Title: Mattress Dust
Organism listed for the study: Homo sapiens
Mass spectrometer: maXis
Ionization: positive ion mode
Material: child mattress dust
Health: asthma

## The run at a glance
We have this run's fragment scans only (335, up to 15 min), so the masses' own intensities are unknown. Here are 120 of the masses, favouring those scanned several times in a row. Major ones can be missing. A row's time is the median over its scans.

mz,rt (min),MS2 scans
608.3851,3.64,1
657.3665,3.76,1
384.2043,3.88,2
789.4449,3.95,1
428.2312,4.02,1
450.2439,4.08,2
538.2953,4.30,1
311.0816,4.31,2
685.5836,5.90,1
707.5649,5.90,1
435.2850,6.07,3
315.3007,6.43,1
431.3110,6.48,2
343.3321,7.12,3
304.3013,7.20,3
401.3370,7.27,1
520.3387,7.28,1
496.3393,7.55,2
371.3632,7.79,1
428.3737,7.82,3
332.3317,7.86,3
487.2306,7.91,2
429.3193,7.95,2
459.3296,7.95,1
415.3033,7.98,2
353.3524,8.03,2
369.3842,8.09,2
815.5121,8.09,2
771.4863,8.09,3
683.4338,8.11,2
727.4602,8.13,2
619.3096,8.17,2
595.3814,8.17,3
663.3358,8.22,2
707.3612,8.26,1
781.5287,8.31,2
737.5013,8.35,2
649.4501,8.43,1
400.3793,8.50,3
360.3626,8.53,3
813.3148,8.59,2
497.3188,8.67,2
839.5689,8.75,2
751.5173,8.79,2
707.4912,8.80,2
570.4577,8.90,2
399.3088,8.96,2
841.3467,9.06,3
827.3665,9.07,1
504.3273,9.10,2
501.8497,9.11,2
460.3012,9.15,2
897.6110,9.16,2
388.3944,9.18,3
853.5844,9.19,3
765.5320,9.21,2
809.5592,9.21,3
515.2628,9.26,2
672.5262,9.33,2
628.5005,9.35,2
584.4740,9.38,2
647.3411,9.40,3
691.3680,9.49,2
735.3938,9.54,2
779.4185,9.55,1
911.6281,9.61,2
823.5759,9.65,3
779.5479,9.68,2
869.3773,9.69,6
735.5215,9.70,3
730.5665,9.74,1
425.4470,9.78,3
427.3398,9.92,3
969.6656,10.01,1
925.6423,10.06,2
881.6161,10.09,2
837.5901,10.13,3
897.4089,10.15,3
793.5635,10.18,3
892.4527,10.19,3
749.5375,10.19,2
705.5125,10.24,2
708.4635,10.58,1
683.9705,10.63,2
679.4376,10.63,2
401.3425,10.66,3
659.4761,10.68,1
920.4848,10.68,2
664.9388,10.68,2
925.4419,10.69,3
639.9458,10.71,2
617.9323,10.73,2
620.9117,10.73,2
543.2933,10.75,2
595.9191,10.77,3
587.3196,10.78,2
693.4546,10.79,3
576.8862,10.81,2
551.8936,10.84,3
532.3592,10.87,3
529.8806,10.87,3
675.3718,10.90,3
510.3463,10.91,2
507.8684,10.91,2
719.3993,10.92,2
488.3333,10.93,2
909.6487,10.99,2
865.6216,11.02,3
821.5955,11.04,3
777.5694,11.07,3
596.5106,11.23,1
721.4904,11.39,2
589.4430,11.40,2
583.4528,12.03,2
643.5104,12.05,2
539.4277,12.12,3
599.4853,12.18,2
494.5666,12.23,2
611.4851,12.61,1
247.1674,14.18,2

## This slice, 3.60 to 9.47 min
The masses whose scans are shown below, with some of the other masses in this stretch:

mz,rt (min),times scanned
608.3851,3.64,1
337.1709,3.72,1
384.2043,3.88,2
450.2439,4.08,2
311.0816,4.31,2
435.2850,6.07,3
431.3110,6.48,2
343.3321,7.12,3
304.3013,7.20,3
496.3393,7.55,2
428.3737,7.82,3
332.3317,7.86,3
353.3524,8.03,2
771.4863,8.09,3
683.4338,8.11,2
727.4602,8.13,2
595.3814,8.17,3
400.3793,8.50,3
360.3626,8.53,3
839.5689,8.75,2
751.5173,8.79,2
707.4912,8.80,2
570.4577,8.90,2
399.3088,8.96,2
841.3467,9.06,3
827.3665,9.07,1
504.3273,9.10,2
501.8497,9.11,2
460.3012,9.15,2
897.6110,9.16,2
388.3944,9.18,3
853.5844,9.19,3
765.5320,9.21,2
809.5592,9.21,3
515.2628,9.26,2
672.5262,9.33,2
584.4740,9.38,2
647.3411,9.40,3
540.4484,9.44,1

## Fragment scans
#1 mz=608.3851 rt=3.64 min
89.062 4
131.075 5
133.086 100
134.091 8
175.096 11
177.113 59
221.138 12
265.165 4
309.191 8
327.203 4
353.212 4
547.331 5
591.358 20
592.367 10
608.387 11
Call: Likely HO-PEG13-OH, OCCOCCOCCOCCOCCOCCOCCOCCOCCOCCOCCOCCOCCO (C26H54O14, [M+NH4]+). Class: Organooxygen compounds.
Structure candidates for C26H54O14 [M+NH4]+, most likely first:
  HO-PEG13-OH, OCCOCCOCCOCCOCCOCCOCCOCCOCCOCCOCCOCCOCCO 0.89
  other 0.11
Annotated peaks:
  608.387: precursor
  591.358: C26H55O14+ (loss of NH3)
  547.331: C24H51O13+ (loss of C2H7NO)
  309.191: C14H29O7+
  221.138: C10H21O5+
  175.096: C8H15O4+

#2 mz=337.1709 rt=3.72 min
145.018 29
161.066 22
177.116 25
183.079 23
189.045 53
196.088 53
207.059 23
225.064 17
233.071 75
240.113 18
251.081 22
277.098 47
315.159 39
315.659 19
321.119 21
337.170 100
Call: Likely calcium adduct ion: CaC17H29O4+.

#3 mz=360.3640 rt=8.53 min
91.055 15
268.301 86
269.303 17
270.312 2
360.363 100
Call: [M]+ of C25H46N; probably Cetalkonium, CCCCCCCCCCCCCCCC[N+](C)(C)Cc1ccccc1 or a near isomer.
Annotated peaks:
  360.363: precursor
  268.301: C18H38N+ (loss of C7H8)
  91.055: C7H7+

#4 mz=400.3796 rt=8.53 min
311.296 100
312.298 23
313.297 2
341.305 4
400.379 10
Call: Tentatively 2-hydroxyethyl-dimethyl-(2-octadecanoyloxyethyl)azanium, CCCCCCCCCCCCCCCCCC(=O)OCC[N+](C)(C)CCO or a related isomer (C24H50NO3, [M]+).
Annotated peaks:
  400.379: precursor
  341.305: C21H41O3+ (loss of C3H9N)
  311.296: C20H39O2+ (loss of C4H11NO)

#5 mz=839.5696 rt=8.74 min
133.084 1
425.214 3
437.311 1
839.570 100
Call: Best ion formula, uncertain: C41H84NaO15+. A better scan would help confirm this.
Structure candidates for C41H84O15 [M+Na]+, most likely first:
  CCCCCCCCCCCCCOCCOCCOCCOCCOCCOCCOCCOCCOCCOCCOCCOCCOCCOCCO 0.29
  CC(C)CCCCCCCCCCOCCOCCOCCOCCOCCOCCOCCOCCOCCOCCOCCOCCOCCOCCO 0.03
  other 0.68
Annotated peaks:
  839.570: precursor
  437.311: C22H45O8+

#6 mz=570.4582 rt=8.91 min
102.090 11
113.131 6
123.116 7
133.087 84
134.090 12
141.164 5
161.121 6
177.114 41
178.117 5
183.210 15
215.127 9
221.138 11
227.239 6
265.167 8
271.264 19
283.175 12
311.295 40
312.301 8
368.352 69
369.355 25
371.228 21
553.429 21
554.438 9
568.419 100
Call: Ion C29H64NO9+, likely [M+NH4]+ of C29H60O9; structure open. Class: Organooxygen compounds.
Structure candidates for C29H60O9 [M+NH4]+, most likely first:
  CCCCCCCCCCCCCOCCOCCOCCOCCOCCOCCOCCOCCO 0.24
  CC(C)CCCCCCCCCCOCCOCCOCCOCCOCCOCCOCCOCCO 0.07
  other 0.69
Annotated peaks:
  553.429: C29H61O9+ (loss of NH3)
  371.228: C16H35O9+
  311.295: C20H39O2+
  283.175: C12H27O7+
  271.264: C17H35O2+
  265.167: C12H25O6+
  227.239: C15H31O+
  221.138: C10H21O5+
  215.127: C11H19O4+
  183.210: C13H27+
  141.164: C10H21+
  123.116: C9H15+
  113.131: C8H17+

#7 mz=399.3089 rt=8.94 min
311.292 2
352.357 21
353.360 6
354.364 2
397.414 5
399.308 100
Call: Best ion formula, uncertain: C21H44NaO5+. This ion alone may not settle the call.

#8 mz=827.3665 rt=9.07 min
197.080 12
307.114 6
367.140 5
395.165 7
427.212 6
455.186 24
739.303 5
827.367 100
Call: Best ion formula, uncertain: C38H60NaO18+.

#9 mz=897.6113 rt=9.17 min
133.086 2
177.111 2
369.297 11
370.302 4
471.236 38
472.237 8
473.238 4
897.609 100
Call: Ion C44H90NaO16+, likely [M+Na]+ of C44H90O16; structure open. This ion alone may not settle the call.

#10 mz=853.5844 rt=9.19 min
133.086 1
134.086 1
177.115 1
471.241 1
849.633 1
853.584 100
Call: Ion formula C42H86NaO15+; adduct and structure open. This ion alone may not settle the call.

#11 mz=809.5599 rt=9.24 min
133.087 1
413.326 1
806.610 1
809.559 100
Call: Ion C40H82NaO14+, likely [M+Na]+ of C40H82O14; structure open. This ion alone may not settle the call.

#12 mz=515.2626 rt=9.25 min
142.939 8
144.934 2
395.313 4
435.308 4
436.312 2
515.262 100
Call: Neutral losses: SO3 to 435.308. Candidate ion formulas, none certain: C23H48O6PS2+, score 0.14.

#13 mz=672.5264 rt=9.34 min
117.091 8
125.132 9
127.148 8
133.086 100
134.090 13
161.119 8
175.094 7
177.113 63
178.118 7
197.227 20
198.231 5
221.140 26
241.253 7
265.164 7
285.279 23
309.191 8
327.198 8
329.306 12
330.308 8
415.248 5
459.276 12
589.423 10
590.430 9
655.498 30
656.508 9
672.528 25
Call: Tentatively CCCCCCCCCCCCCCOCCOCCOCCOCCOCCOCCOCCOCCOCCOCCO or a related isomer (C34H70O11, [M+NH4]+). Class: Organooxygen compounds.
Annotated peaks:
  672.528: precursor
  655.498: C34H71O11+ (loss of NH3)
  459.276: C20H43O11+
  329.306: C20H41O3+
  309.191: C14H29O7+
  285.279: C18H37O2+
  265.164: C12H25O6+
  241.253: C16H33O+
  221.140: C10H21O5+
  197.227: C14H29+
  127.148: C9H19+
  125.132: C9H17+
  117.091: C6H13O2+

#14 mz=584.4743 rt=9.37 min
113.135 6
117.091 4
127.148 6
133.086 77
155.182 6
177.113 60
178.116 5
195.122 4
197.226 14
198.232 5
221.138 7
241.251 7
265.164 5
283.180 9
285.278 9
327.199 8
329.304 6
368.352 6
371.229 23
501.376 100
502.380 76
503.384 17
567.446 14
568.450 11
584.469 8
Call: Ion formula C30H66NO9+; adduct and structure open.

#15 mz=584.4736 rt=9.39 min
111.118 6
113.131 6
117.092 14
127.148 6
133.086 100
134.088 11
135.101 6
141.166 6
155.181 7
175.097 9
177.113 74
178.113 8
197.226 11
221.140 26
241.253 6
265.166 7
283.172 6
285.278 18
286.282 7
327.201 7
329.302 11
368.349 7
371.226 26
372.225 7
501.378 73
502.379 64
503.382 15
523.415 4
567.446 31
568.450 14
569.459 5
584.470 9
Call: Tentatively CCCCCCCCCCCCCCOCCOCCOCCOCCOCCOCCOCCOCCO or a related isomer (C30H62O9, [M+NH4]+). Class: Organooxygen compounds.
Structure candidates for C30H62O9 [M+NH4]+, most likely first:
  CCCCCCCCCCCCCCOCCOCCOCCOCCOCCOCCOCCOCCO 0.41
  other 0.59
Annotated peaks:
  584.470: precursor
  567.446: C30H63O9+ (loss of NH3)
  523.415: C28H59O8+ (loss of C2H7NO)
  372.225: C15H34NO9+
  371.226: C16H35O9+
  327.201: C14H31O8+
  285.278: C18H37O2+
  265.166: C12H25O6+
  241.253: C16H33O+
  221.140: C10H21O5+
  197.226: C14H29+
  175.097: C8H15O4+
  135.101: C6H15O3+
  127.148: C9H19+
  117.092: C6H13O2+
  113.131: C8H17+
  111.118: C8H15+

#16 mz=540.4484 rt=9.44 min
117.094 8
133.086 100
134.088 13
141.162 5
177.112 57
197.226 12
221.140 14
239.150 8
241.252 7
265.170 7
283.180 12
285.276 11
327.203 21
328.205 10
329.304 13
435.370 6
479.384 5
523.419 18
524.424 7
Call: Ion C28H62NO8+, likely [M+NH4]+ of C28H58O8; structure open. Class: Organooxygen compounds. A better scan would help confirm this.
Structure candidates for C28H58O8 [M+NH4]+, most likely first:
  CCCCCCCCCCCCCCOCCOCCOCCOCCOCCOCCOCCO 0.36
  other 0.64
Annotated peaks:
  523.419: C28H59O8+ (loss of NH3)
  435.370: C24H51O6+
  327.203: C14H31O8+
  285.276: C18H37O2+
  241.252: C16H33O+
  239.150: C10H23O6+
  197.226: C14H29+

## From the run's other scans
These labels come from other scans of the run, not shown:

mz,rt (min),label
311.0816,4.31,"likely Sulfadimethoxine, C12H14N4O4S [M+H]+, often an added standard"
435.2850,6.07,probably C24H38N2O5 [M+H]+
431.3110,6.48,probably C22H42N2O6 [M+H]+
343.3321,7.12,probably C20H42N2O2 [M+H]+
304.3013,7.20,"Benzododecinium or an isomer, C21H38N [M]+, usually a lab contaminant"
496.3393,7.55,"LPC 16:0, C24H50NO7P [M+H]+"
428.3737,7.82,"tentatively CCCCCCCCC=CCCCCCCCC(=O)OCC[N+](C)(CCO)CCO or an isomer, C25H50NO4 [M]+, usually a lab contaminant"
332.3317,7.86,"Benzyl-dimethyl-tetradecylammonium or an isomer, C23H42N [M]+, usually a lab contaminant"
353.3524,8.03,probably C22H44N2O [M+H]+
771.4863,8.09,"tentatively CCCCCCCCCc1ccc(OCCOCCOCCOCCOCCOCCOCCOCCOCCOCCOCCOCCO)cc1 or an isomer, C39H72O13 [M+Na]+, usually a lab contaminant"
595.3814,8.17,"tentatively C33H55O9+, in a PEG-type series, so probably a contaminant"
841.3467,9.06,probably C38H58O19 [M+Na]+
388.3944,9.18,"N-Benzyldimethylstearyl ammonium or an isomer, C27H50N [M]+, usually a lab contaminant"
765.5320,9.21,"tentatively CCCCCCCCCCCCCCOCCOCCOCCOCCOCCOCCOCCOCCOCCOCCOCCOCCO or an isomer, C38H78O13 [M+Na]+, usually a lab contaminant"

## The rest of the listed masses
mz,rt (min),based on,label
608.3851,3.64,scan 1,"likely HO-PEG13-OH, C26H54O14 [M+NH4]+, usually a lab contaminant"
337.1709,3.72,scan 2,probably a calcium adduct ion
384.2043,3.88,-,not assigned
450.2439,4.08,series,"likely an ethoxylated polymer, in a series 44.026 Da apart in neutral mass"
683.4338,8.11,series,"likely an ethoxylated polymer, in a series 44.026 Da apart in neutral mass"
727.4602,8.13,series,"likely an ethoxylated polymer, in a series 44.026 Da apart in neutral mass"
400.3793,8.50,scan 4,"tentatively 2-hydroxyethyl-dimethyl-(2-octadecanoyloxyethyl)azanium or an isomer, C24H50NO3 [M]+, usually a lab contaminant"
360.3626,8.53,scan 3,"likely Cetalkonium or an isomer, C25H46N [M]+, usually a lab contaminant"
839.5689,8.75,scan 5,tentatively C41H84NaO15+
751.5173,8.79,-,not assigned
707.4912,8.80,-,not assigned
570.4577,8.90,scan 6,probably C29H60O9 [M+NH4]+
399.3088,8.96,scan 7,tentatively C21H44NaO5+
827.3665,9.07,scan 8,tentatively C38H60NaO18+
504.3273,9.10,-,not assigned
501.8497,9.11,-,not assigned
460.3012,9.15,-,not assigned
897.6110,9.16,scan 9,probably C44H90O16 [M+Na]+
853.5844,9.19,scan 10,probably C42H86NaO15+
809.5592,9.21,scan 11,probably C40H82O14 [M+Na]+
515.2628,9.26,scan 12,not assigned
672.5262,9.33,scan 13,"tentatively CCCCCCCCCCCCCCOCCOCCOCCOCCOCCOCCOCCOCCOCCOCCO or an isomer, C34H70O11 [M+NH4]+, usually a lab contaminant"
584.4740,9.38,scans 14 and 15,"tentatively CCCCCCCCCCCCCCOCCOCCOCCOCCOCCOCCOCCOCCO or an isomer, C30H62O9 [M+NH4]+, usually a lab contaminant"
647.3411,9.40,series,"likely an ethoxylated polymer, in a series 44.026 Da apart in neutral mass"
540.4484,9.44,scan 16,probably C28H58O8 [M+NH4]+